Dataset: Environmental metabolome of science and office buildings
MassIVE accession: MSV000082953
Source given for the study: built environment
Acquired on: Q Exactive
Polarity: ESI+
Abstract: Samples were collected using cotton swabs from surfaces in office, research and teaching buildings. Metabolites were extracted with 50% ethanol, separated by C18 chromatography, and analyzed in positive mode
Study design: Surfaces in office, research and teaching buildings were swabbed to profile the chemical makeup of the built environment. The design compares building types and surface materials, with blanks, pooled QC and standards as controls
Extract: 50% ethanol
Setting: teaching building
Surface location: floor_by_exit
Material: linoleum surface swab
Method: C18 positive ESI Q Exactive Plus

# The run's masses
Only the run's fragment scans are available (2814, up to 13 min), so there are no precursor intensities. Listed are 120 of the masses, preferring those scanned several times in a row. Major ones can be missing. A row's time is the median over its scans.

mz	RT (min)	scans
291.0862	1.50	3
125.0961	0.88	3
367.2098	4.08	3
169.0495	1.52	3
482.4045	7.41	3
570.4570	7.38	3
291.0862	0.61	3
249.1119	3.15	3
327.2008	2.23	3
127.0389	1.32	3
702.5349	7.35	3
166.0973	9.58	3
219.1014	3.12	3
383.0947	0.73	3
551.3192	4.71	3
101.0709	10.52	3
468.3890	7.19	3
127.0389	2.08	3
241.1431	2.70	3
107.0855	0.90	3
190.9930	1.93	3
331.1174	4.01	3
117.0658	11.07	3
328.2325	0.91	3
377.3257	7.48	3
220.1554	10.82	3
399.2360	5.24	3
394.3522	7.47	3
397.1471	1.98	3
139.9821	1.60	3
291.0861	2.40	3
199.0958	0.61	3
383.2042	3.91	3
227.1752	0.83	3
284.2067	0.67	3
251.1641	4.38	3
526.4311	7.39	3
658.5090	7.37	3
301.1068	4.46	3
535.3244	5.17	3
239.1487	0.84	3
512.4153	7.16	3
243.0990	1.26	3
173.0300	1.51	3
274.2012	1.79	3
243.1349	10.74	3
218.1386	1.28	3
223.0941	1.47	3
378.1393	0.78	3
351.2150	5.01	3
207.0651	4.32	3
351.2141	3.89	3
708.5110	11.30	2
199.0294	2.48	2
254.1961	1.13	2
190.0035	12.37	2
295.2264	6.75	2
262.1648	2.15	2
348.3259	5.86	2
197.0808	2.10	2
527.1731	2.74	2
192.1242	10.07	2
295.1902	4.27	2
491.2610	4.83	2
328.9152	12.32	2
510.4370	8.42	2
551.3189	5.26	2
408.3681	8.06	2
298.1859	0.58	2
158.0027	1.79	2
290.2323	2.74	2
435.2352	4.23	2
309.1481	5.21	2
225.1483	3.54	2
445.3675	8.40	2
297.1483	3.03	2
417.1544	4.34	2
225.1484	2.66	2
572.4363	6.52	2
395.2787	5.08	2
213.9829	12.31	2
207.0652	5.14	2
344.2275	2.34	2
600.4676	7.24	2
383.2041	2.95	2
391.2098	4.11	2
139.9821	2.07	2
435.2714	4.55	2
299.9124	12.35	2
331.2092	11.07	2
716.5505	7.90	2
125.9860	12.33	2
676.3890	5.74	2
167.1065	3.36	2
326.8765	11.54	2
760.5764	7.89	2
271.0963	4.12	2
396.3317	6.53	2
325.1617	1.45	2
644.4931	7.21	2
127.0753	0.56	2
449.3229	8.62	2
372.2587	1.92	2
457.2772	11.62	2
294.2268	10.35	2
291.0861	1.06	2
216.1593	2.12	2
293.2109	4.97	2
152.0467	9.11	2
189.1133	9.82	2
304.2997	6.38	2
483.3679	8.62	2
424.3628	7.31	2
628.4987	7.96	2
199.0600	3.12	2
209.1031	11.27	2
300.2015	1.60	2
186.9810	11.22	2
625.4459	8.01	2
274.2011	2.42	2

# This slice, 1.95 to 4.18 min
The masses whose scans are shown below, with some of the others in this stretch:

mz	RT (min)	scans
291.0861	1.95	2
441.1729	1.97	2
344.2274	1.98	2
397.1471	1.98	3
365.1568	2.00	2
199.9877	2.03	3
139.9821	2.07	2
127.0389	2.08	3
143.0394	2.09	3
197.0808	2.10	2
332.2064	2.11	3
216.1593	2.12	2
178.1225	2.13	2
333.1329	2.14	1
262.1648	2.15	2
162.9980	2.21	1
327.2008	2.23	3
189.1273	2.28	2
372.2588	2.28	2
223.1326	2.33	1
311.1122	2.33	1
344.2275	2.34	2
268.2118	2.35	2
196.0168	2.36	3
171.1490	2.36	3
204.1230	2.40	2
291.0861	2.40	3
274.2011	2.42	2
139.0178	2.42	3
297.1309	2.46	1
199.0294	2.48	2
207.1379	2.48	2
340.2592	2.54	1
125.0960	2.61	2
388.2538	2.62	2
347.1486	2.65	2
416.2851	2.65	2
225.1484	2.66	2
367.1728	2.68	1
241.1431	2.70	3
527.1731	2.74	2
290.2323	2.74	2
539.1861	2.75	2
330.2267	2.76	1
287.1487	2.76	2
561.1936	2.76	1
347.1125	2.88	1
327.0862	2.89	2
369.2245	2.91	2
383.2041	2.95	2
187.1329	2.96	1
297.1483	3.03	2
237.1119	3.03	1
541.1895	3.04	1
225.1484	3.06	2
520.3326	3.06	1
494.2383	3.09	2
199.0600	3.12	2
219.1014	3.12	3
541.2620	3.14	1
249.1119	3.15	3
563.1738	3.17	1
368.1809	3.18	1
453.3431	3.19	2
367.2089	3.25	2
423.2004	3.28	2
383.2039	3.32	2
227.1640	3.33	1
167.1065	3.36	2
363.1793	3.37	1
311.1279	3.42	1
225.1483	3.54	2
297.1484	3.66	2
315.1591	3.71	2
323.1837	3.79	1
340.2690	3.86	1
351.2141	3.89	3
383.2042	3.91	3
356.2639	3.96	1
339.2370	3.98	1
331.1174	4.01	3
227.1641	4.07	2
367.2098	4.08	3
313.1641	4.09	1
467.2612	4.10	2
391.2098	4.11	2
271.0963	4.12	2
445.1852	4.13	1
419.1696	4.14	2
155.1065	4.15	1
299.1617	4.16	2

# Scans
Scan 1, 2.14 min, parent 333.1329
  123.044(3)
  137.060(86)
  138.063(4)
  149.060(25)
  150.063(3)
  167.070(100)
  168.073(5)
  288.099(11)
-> Level 3: related to the [M+H]+ ion of Epiafzelechin Trimethyl Ether, COc1ccc(C2Oc3cc(OC)cc(OC)c3CC2O)cc1, with +O (+15.9949 Da). Likely C18H20O6, observed as [M+H]+. The scaffold is a hypothesis.
Assigned peaks: 123.044: C7H7O2+ | 137.060: C8H9O2+ | 167.070: C9H11O3+

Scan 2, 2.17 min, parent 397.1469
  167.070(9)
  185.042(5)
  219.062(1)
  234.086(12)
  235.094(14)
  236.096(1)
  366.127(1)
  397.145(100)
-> [M+Na]+ of C17H26O9; a weak lead is Dihydrosyringin, COc1cc(CCCO)cc(OC)c1OC1OC(CO)C(O)C(O)C1O or something close to it. Confidence 0.51.
Possible structures for C17H26O9 [M+Na]+ (probability): Dihydrosyringin, COc1cc(CCCO)cc(OC)c1OC1OC(CO)C(O)C(O)C1O 41% | none of these 59%
Assigned peaks: 167.070: C9H11O3+ | 185.042: C6H10NaO5+ | 219.062: C10H12NaO4+ | 234.086: C11H15NaO4+• | 235.094: C11H16NaO4+ | 366.127: C16H23NaO8+• | 397.145: precursor

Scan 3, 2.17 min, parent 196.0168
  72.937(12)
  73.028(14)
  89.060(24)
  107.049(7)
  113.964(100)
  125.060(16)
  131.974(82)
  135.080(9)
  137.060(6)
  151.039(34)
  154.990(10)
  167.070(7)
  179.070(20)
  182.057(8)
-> Probably not a sample metabolite as such: iron adduct ion, FeC6H10N3O+. Confidence 0.52.

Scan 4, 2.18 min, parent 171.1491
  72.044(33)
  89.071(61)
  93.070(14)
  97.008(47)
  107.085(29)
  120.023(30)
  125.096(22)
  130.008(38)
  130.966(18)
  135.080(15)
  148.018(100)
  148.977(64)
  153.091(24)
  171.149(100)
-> Ion formula probably C9H19N2O+. This scan alone may not settle the call. Some main peaks are unassigned, so the spectrum may be mixed.

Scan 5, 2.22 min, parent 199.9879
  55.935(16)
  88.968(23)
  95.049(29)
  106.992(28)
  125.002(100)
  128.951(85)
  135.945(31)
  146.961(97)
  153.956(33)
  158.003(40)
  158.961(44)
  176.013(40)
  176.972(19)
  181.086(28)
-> Probably not a sample metabolite as such: iron adduct ion, FeC5H8N2O3+. Confidence 0.95.

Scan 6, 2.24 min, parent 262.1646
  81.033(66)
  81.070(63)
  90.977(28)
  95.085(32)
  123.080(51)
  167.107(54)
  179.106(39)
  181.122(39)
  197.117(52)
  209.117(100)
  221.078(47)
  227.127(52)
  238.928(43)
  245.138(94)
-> Likely formula C12H20O5 ([M+NH4]+, ion C12H24NO5+). Confidence 0.97.
Assigned peaks: 81.033: C5H5O+ | 81.070: C6H9+ | 95.085: C7H11+ | 123.080: C8H11O+ | 167.107: C10H15O2+ | 179.106: C11H15O2+ | 181.122: C11H17O2+ | 197.117: C11H17O3+ | 209.117: C12H17O3+ | 227.127: C12H19O4+ | 245.138: C12H21O5+

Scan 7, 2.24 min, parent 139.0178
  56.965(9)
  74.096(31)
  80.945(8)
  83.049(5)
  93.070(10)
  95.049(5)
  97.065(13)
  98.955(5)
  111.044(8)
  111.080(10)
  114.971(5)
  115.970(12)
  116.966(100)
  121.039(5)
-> No confident match or formula.

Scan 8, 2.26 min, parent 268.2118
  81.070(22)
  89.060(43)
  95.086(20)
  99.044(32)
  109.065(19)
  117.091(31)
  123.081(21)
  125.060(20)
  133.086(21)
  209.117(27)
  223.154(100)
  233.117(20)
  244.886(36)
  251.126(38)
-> Ion formula probably C12H30NO5+. This scan alone may not settle the call. Confidence 0.73.
Assigned peaks: 81.070: C6H9+ | 89.060: C4H9O2+ | 95.086: C7H11+ | 99.044: C5H7O2+ | 109.065: C7H9O+ | 117.091: C6H13O2+ | 123.081: C8H11O+ | 125.060: C7H9O2+ | 133.086: C6H13O3+ | 223.154: C10H23O5+

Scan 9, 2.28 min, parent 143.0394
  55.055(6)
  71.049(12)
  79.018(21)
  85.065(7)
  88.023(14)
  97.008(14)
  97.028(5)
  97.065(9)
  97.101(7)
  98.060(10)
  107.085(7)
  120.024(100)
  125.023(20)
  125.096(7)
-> Small ions: 98.060 C5H8NO+, 97.065 C6H9O+, 71.049 C4H7O+, 55.055 C4H7+.

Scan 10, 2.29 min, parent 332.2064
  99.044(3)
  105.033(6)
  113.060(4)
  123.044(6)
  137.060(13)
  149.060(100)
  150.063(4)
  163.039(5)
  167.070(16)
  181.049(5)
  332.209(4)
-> Ion formula probably C16H30NO6+. This scan alone may not settle the call. Confidence 0.78.
Assigned peaks: 105.033: C7H5O+ | 113.060: C6H9O2+ | 123.044: C7H7O2+ | 137.060: C8H9O2+ | 149.060: C9H9O2+ | 163.039: C9H7O3+ | 167.070: C9H11O3+ | 181.049: C9H9O4+ | 332.209: precursor

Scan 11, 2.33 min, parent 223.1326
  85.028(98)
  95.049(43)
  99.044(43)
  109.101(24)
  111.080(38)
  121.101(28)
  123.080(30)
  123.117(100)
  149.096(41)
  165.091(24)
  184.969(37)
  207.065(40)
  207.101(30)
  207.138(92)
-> The ion is C13H19O3+. Confidence 0.99.
Assigned peaks: 85.028: C4H5O2+ | 95.049: C6H7O+ | 99.044: C5H7O2+ | 109.101: C8H13+ | 111.080: C7H11O+ | 121.101: C9H13+ | 123.080: C8H11O+ | 123.117: C9H15+ | 149.096: C10H13O+ | 165.091: C10H13O2+ | 207.101: C12H15O3+

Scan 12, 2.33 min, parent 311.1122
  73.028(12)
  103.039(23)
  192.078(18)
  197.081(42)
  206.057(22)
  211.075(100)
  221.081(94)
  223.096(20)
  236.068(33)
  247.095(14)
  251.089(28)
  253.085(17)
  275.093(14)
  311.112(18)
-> Ion formula probably C15H19O7+. Confidence 0.78.
Assigned peaks: 73.028: C3H5O2+ | 103.039: C4H7O3+ | 192.078: C11H12O3+• | 197.081: C10H13O4+ | 206.057: C11H10O4+• | 211.075: C14H11O2+ | 221.081: C12H13O4+ | 223.096: C12H15O4+ | 236.068: C12H12O5+• | 247.095: C14H15O4+ | 311.112: precursor

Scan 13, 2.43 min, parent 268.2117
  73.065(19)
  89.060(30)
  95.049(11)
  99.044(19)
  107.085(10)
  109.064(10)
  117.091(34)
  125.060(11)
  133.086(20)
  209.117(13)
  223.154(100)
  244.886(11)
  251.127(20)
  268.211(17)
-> Precursor loses C2H7N to 223.154.

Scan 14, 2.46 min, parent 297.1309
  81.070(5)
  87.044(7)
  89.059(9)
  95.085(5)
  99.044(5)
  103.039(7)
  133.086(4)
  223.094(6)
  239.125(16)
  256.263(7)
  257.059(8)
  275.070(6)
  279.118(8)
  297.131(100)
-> The ion is C13H22NaO6+. This ion alone may not settle the call. Confidence 0.91.
Assigned peaks: 81.070: C6H9+ | 87.044: C4H7O2+ | 89.059: C4H9O2+ | 95.085: C7H11+ | 99.044: C5H7O2+ | 103.039: C4H7O3+ | 133.086: C6H13O3+ | 223.094: C10H16NaO4+ | 239.125: C11H20NaO4+ | 297.131: precursor

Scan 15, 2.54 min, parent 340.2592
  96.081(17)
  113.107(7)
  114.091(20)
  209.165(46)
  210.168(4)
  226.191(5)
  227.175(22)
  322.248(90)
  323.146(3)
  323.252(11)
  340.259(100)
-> Likely formula C18H33N3O3 ([M+H]+, ion C18H34N3O3+). Confidence 0.90.
Possible structures (probability): O=C1CCCCCNC(=O)CCCCCNC(=O)CCCCCN1 as [M+H]+ 47% | 6-[6-(6-aminohexanoylamino)hexanoylamino]hexanoic acid, NCCCCCC(=O)NCCCCCC(=O)NCCCCCC(=O)O as [M+H-H2O]+ 9% | none of these 44%
Assigned peaks: 96.081: C6H10N+ | 113.107: C6H13N2+ | 114.091: C6H12NO+ | 209.165: C12H21N2O+ | 226.191: C12H24N3O+ | 227.175: C12H23N2O2+ | 322.248: C18H32N3O2+ | 340.259: precursor

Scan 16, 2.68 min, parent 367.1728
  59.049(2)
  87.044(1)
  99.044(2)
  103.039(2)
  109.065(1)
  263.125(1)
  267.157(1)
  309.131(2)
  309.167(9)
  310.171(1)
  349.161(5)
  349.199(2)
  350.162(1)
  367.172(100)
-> Likely formula C17H28O7 ([M+Na]+, ion C17H28NaO7+). Confidence 0.92.
Assigned peaks: 59.049: C3H7O+ | 87.044: C4H7O2+ | 99.044: C5H7O2+ | 103.039: C4H7O3+ | 109.065: C7H9O+ | 263.125: C13H20NaO4+ | 267.157: C13H24NaO4+ | 309.131: C14H22NaO6+ | 309.167: C15H26NaO5+ | 349.161: C17H26NaO6+ | 367.172: precursor

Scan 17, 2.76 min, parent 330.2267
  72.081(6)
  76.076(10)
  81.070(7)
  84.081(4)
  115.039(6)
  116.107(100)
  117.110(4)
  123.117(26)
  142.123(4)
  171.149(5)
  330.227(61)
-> Likely formula C17H31NO5 ([M+H]+, ion C17H32NO5+). Confidence 0.95. Likely class: Fatty Acyls.
Possible structures for C17H31NO5 [M+H]+ (probability): COCCN1C(C)(C)CC(OC(=O)CCCC(=O)O)CC1(C)C (in silico) 9% | COCCN1C(C)(C)CC(OC(=O)CCC(=O)OC)CC1(C)C (in silico) 6% | none of these 85%
Assigned peaks: 72.081: C4H10N+ | 76.076: C3H10NO+ | 81.070: C6H9+ | 115.039: C5H7O3+ | 116.107: C6H14NO+ | 123.117: C9H15+ | 330.227: precursor

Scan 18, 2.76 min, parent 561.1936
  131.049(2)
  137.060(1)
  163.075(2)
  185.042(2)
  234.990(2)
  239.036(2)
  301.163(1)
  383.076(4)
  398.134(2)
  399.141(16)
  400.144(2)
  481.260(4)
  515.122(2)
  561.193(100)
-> Likely formula C26H34O12 ([M+Na]+, ion C26H34NaO12+). Confidence 0.99.
Assigned peaks: 131.049: C9H7O+ | 137.060: C8H9O2+ | 163.075: C10H11O2+ | 185.042: C6H10NaO5+ | 239.036: C5H12NaO9+ | 301.163: C13H26NaO6+ | 398.134: C20H23NaO7+• | 399.141: C20H24NaO7+ | 561.193: precursor

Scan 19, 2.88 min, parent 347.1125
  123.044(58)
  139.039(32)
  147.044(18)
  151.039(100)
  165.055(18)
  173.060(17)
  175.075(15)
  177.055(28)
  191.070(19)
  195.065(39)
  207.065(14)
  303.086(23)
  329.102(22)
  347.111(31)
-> Likely formula C18H18O7 ([M+H]+, ion C18H19O7+). Confidence 0.75.
Assigned peaks: 123.044: C7H7O2+ | 139.039: C7H7O3+ | 147.044: C9H7O2+ | 151.039: C8H7O3+ | 165.055: C9H9O3+ | 173.060: C11H9O2+ | 175.075: C11H11O2+ | 177.055: C10H9O3+ | 191.070: C11H11O3+ | 195.065: C10H11O4+ | 207.065: C11H11O4+ | 303.086: C16H15O6+ | 329.102: C18H17O6+ | 347.111: precursor

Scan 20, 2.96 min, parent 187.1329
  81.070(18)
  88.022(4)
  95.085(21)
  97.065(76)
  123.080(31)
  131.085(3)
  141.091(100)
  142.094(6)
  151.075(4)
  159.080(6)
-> The ion is C10H19O3+. Confidence 1.00.
Assigned peaks: 81.070: C6H9+ | 95.085: C7H11+ | 97.065: C6H9O+ | 123.080: C8H11O+ | 141.091: C8H13O2+

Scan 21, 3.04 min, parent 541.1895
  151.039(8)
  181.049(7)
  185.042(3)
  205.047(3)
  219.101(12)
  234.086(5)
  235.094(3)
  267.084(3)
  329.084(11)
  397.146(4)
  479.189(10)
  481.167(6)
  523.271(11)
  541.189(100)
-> Likely formula C23H34O13 ([M+Na]+, ion C23H34NaO13+). Confidence 0.99. Likely class: Saccharolipids.
Assigned peaks: 151.039: C8H7O3+ | 181.049: C9H9O4+ | 185.042: C6H10NaO5+ | 205.047: C9H10NaO4+ | 219.101: C13H15O3+ | 234.086: C11H15NaO4+• | 235.094: C11H16NaO4+ | 267.084: C11H16NaO6+ | 329.084: C12H18NaO9+ | 397.146: C17H26NaO9+ | 479.189: C22H32NaO10+ | 481.167: C21H30NaO11+ | 541.189: precursor

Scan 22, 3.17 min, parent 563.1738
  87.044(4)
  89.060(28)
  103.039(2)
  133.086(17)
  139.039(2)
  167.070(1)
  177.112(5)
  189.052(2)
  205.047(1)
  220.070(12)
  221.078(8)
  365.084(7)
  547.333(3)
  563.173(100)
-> Likely formula C25H32O13 ([M+Na]+, ion C25H32NaO13+). Confidence 0.97. Likely class: Tannins.
Assigned peaks: 87.044: C4H7O2+ | 89.060: C4H9O2+ | 103.039: C4H7O3+ | 133.086: C6H13O3+ | 139.039: C7H7O3+ | 167.070: C9H11O3+ | 177.112: C8H17O4+ | 189.052: C9H10NaO3+ | 205.047: C9H10NaO4+ | 220.070: C10H13NaO4+• | 221.078: C10H14NaO4+ | 365.084: C15H18NaO9+ | 563.173: precursor

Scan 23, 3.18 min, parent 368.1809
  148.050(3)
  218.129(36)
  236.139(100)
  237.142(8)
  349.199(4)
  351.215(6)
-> Likely formula C17H25N3O6 ([M+H]+, ion C17H26N3O6+). Confidence 0.93. Likely class: Pyrimidine nucleosides.
Possible structures for C17H25N3O6 [M+H]+ (probability): CCCCCC(O)c1cnc2ccn(C3OC(CO)C(O)C3O)c(=O)n12 (in silico) 15% | none of these 85%
Assigned peaks: 218.129: C12H16N3O+ | 236.139: C12H18N3O2+

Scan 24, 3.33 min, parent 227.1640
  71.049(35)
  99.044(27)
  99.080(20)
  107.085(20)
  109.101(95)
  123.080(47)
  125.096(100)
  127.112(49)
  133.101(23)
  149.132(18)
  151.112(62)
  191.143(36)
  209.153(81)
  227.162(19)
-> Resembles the [M+H-H2O]+ spectrum of 3-hydroxy-4-decenoic acid (CCCCCC=CC(O)CC(=O)O, m/z 169.1223); the precursor differs by +C3H6O. Ion formula C13H23O3+. The link is tentative.
Assigned peaks: 71.049: C4H7O+ | 99.044: C5H7O2+ | 99.080: C6H11O+ | 107.085: C8H11+ | 109.101: C8H13+ | 123.080: C8H11O+ | 125.096: C8H13O+ | 127.112: C8H15O+ | 133.101: C10H13+ | 151.112: C10H15O+ | 191.143: C13H19O+ | 209.153: C13H21O2+ | 227.162: precursor

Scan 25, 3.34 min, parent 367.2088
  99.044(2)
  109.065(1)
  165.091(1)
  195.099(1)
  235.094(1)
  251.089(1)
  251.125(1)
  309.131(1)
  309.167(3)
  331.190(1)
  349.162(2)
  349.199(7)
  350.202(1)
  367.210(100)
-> Likely formula C18H32O6 ([M+Na]+, ion C18H32NaO6+). Confidence 0.94.
Assigned peaks: 99.044: C5H7O2+ | 109.065: C7H9O+ | 165.091: C10H13O2+ | 195.099: C9H16NaO3+ | 235.094: C11H16NaO4+ | 251.089: C11H16NaO5+ | 251.125: C12H20NaO4+ | 309.131: C14H22NaO6+ | 309.167: C15H26NaO5+ | 349.199: C18H30NaO5+ | 367.210: precursor

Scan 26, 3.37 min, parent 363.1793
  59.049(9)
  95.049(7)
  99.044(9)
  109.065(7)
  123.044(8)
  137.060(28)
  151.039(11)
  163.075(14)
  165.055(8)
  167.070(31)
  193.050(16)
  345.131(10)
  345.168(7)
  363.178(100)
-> Likely formula C20H26O6 ([M+H]+, ion C20H27O6+). Confidence 0.96.
Possible structures for C20H26O6 [M+H]+ (probability): Secoisolariciresinol, COc1cc(CC(CO)C(CO)Cc2ccc(O)c(OC)c2)ccc1O 14% | COc1cc(C(O)C(C)C(C)C(O)c2ccc(O)c(OC)c2)ccc1O 6% | Ligraminol E, COc1cc(CC(CO)Oc2ccc(CCCO)cc2OC)ccc1O 3% | none of these 77%
Assigned peaks: 59.049: C3H7O+ | 95.049: C6H7O+ | 99.044: C5H7O2+ | 109.065: C7H9O+ | 123.044: C7H7O2+ | 137.060: C8H9O2+ | 151.039: C8H7O3+ | 163.075: C10H11O2+ | 165.055: C9H9O3+ | 167.070: C9H11O3+ | 193.050: C10H9O4+ | 345.168: C20H25O5+ | 363.178: precursor

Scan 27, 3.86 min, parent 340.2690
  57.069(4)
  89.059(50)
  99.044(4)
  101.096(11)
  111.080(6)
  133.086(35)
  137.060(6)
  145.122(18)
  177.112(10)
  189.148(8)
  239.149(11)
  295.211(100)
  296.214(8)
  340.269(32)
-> Likely formula C16H34O6 ([M+NH4]+, ion C16H38NO6+). Confidence 0.94. Likely class: Organooxygen compounds.
Possible structures for C16H34O6 [M+NH4]+ (probability): CCCCOCCOCCOCCOCCOCCOCC 8% | 2-[2-[2-[2-(2-hexoxyethoxy)ethoxy]ethoxy]ethoxy]ethanol, CCCCCCOCCOCCOCCOCCOCCO 8% | none of these 84%
Assigned peaks: 57.069: C4H9+ | 99.044: C5H7O2+ | 101.096: C6H13O+ | 111.080: C7H11O+ | 133.086: C6H13O3+ | 137.060: C8H9O2+ | 145.122: C8H17O2+ | 177.112: C8H17O4+ | 239.149: C10H23O6+ | 295.211: C14H31O6+ | 340.269: precursor

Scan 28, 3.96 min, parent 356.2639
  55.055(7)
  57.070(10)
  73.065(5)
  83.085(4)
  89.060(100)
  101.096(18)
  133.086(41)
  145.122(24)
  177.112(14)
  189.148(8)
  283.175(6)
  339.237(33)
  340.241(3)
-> [M+NH4]+ of C16H34O7; best candidate, uncertain: CCCCOCCOCCOCCOCCOCCOCCO. Confidence 0.70. Likely class: Organooxygen compounds.
Possible structures for C16H34O7 [M+NH4]+ (probability): CCCCOCCOCCOCCOCCOCCOCCO 70% | CC(C)COCCOCCOCCOCCOCCOCCO 3% | none of these 27%
Assigned peaks: 55.055: C4H7+ | 57.070: C4H9+ | 73.065: C4H9O+ | 83.085: C6H11+ | 89.060: C4H9O2+ | 101.096: C6H13O+ | 133.086: C6H13O3+ | 145.122: C8H17O2+ | 177.112: C8H17O4+ | 189.148: C10H21O3+ | 283.175: C12H27O7+ | 339.237: C16H35O7+

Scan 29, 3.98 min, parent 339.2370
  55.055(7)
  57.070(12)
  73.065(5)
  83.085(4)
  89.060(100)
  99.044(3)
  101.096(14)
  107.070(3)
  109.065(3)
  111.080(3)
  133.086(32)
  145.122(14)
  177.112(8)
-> Elutes with scan 28, and the two masses fit one molecule, C16H34O7, as [M+NH4]+ there and [M+H]+ here. So this ion is probably C16H35O7+.
Assigned peaks: 55.055: C4H7+ | 57.070: C4H9+ | 73.065: C4H9O+ | 83.085: C6H11+ | 89.060: C4H9O2+ | 101.096: C6H13O+ | 133.086: C6H13O3+ | 145.122: C8H17O2+ | 177.112: C8H17O4+

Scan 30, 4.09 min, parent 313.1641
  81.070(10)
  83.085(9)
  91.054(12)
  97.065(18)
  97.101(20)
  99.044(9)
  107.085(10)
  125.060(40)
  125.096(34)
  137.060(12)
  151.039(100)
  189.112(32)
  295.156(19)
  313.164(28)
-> The ion is C16H25O6+. Confidence 0.98.
Assigned peaks: 81.070: C6H9+ | 83.085: C6H11+ | 91.054: C7H7+ | 97.065: C6H9O+ | 97.101: C7H13+ | 99.044: C5H7O2+ | 107.085: C8H11+ | 125.060: C7H9O2+ | 125.096: C8H13O+ | 137.060: C8H9O2+ | 151.039: C8H7O3+ | 189.112: C9H17O4+ | 313.164: precursor

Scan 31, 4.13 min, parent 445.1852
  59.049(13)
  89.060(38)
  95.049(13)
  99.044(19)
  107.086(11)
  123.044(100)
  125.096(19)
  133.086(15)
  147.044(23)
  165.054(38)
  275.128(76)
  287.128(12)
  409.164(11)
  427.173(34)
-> Ion formula probably C24H29O8+. This ion alone may not settle the call. Confidence 0.84.
Assigned peaks: 59.049: C3H7O+ | 89.060: C4H9O2+ | 95.049: C6H7O+ | 99.044: C5H7O2+ | 107.086: C8H11+ | 123.044: C7H7O2+ | 125.096: C8H13O+ | 133.086: C6H13O3+ | 147.044: C9H7O2+ | 165.054: C9H9O3+ | 275.128: C16H19O4+ | 287.128: C17H19O4+ | 409.164: C24H25O6+

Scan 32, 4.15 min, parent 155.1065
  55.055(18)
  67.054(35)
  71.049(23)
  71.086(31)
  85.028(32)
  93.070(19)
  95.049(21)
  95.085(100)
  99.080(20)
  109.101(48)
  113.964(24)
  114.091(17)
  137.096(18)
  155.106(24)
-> The ion is C9H15O2+. Confidence 1.00.
Possible structures (probability): 5-pentyl-3H-furan-2-one, CCCCCC1=CCC(=O)O1 as [M+H]+ 10% | 4-oxononanoic acid, CCCCCC(=O)CCC(=O)O as [M+H-H2O]+ 6% | none of these 84%
Assigned peaks: 55.055: C4H7+ | 67.054: C5H7+ | 71.049: C4H7O+ | 71.086: C5H11+ | 85.028: C4H5O2+ | 93.070: C7H9+ | 95.049: C6H7O+ | 95.085: C7H11+ | 99.080: C6H11O+ | 109.101: C8H13+ | 137.096: C9H13O+ | 155.106: precursor

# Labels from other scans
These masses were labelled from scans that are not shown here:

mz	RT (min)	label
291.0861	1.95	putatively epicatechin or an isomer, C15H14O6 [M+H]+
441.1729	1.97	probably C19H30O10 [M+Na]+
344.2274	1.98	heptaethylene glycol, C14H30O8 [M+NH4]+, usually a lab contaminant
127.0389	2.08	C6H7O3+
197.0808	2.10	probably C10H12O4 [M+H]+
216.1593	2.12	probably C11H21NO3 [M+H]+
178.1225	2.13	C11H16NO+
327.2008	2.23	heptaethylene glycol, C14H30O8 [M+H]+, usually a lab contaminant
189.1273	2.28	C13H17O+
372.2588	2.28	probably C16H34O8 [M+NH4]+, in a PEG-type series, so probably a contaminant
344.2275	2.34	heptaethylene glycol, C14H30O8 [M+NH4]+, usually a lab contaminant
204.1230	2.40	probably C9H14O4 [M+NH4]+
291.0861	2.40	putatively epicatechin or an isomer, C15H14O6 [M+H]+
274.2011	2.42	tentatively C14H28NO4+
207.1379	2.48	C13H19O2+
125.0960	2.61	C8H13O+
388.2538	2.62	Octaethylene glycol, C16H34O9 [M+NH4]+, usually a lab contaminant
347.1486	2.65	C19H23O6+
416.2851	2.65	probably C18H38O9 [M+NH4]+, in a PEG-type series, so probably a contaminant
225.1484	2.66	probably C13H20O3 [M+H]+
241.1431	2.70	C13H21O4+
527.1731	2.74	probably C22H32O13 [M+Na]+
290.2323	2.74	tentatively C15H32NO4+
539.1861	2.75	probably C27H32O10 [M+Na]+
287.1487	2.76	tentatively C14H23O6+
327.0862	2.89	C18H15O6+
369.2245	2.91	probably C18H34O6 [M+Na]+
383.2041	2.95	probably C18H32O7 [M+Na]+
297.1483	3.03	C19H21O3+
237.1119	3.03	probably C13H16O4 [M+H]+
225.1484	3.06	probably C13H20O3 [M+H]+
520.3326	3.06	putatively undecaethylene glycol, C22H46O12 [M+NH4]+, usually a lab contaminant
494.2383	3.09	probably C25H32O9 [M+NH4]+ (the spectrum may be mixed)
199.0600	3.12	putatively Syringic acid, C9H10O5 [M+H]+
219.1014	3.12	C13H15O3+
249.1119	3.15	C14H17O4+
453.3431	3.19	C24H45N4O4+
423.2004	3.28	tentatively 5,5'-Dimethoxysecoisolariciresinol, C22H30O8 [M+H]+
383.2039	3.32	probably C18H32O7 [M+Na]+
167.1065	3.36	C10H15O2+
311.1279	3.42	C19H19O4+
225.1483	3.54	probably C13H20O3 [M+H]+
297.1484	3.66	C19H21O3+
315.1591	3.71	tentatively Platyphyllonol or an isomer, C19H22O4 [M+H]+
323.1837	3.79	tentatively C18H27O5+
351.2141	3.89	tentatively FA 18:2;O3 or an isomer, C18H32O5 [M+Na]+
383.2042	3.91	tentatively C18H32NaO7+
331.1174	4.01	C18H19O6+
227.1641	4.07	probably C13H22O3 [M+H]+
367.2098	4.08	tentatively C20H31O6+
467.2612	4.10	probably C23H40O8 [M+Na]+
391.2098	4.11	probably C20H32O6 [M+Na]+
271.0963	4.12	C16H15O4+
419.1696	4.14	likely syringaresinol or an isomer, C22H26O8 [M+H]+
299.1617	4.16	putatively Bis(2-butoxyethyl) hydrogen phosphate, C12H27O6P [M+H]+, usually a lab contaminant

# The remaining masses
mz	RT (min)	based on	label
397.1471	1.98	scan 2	tentatively Dihydrosyringin or an isomer, C17H26O9 [M+Na]+
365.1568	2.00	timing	probably [M+K]+ of the molecule that gives 344.2274 (heptaethylene glycol), usually a lab contaminant
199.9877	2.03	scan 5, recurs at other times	probably an iron adduct ion (perhaps background, or a peak's tail)
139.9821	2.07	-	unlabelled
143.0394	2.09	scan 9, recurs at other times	unlabelled (perhaps background, or a peak's tail)
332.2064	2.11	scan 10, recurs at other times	tentatively C16H30NO6+ (perhaps background, or a peak's tail)
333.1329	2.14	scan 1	probably C18H20O6 [M+H]+
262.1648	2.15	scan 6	probably C12H20O5 [M+NH4]+
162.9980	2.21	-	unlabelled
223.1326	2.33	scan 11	C13H19O3+
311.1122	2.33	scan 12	tentatively C15H19O7+
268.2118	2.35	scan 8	tentatively C12H30NO5+
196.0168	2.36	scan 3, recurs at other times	probably an iron adduct ion (perhaps background, or a peak's tail)
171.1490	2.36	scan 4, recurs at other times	tentatively C9H19N2O+ (the spectrum may be mixed) (perhaps background, or a peak's tail)
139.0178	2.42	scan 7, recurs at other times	unlabelled (perhaps background, or a peak's tail)
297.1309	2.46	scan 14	probably C13H22NaO6+
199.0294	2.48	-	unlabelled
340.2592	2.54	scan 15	probably C18H33N3O3 [M+H]+
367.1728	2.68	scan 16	probably C17H28O7 [M+Na]+
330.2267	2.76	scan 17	probably C17H31NO5 [M+H]+
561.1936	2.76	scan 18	probably C26H34O12 [M+Na]+
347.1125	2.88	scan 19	probably C18H18O7 [M+H]+
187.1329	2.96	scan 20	C10H19O3+
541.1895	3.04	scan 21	probably C23H34O13 [M+Na]+
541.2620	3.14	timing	probably [M+K]+ of the molecule that gives 520.3326 (putatively undecaethylene glycol), usually a lab contaminant
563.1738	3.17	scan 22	probably C25H32O13 [M+Na]+
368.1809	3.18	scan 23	probably C17H25N3O6 [M+H]+
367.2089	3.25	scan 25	probably C18H32O6 [M+Na]+
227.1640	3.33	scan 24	C13H23O3+
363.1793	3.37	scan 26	probably C20H26O6 [M+H]+
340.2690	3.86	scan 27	probably C16H34O6 [M+NH4]+
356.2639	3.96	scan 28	tentatively CCCCOCCOCCOCCOCCOCCOCCO, C16H34O7 [M+NH4]+, usually a lab contaminant
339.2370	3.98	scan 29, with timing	probably [M+H]+ of the molecule that gives 356.2639 (tentatively CCCCOCCOCCOCCOCCOCCOCCO), usually a lab contaminant
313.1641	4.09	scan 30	C16H25O6+
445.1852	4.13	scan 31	tentatively C24H29O8+
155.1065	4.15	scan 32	C9H15O2+

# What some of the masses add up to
- At 1.98 min, 2 masses probably come from one molecule, heptaethylene glycol (C14H30O8), usually a lab contaminant: 344.2274 [M+NH4]+ and 365.1568 [M+K]+.
- At 3.06 min, 2 masses probably come from one molecule, putatively undecaethylene glycol (C22H46O12), usually a lab contaminant: 520.3326 [M+NH4]+ and 541.2620 [M+K]+.
- At 3.96 min, 2 masses probably come from one molecule, tentatively CCCCOCCOCCOCCOCCOCCOCCO (C16H34O7), usually a lab contaminant: 356.2639 [M+NH4]+ and 339.2370 [M+H]+.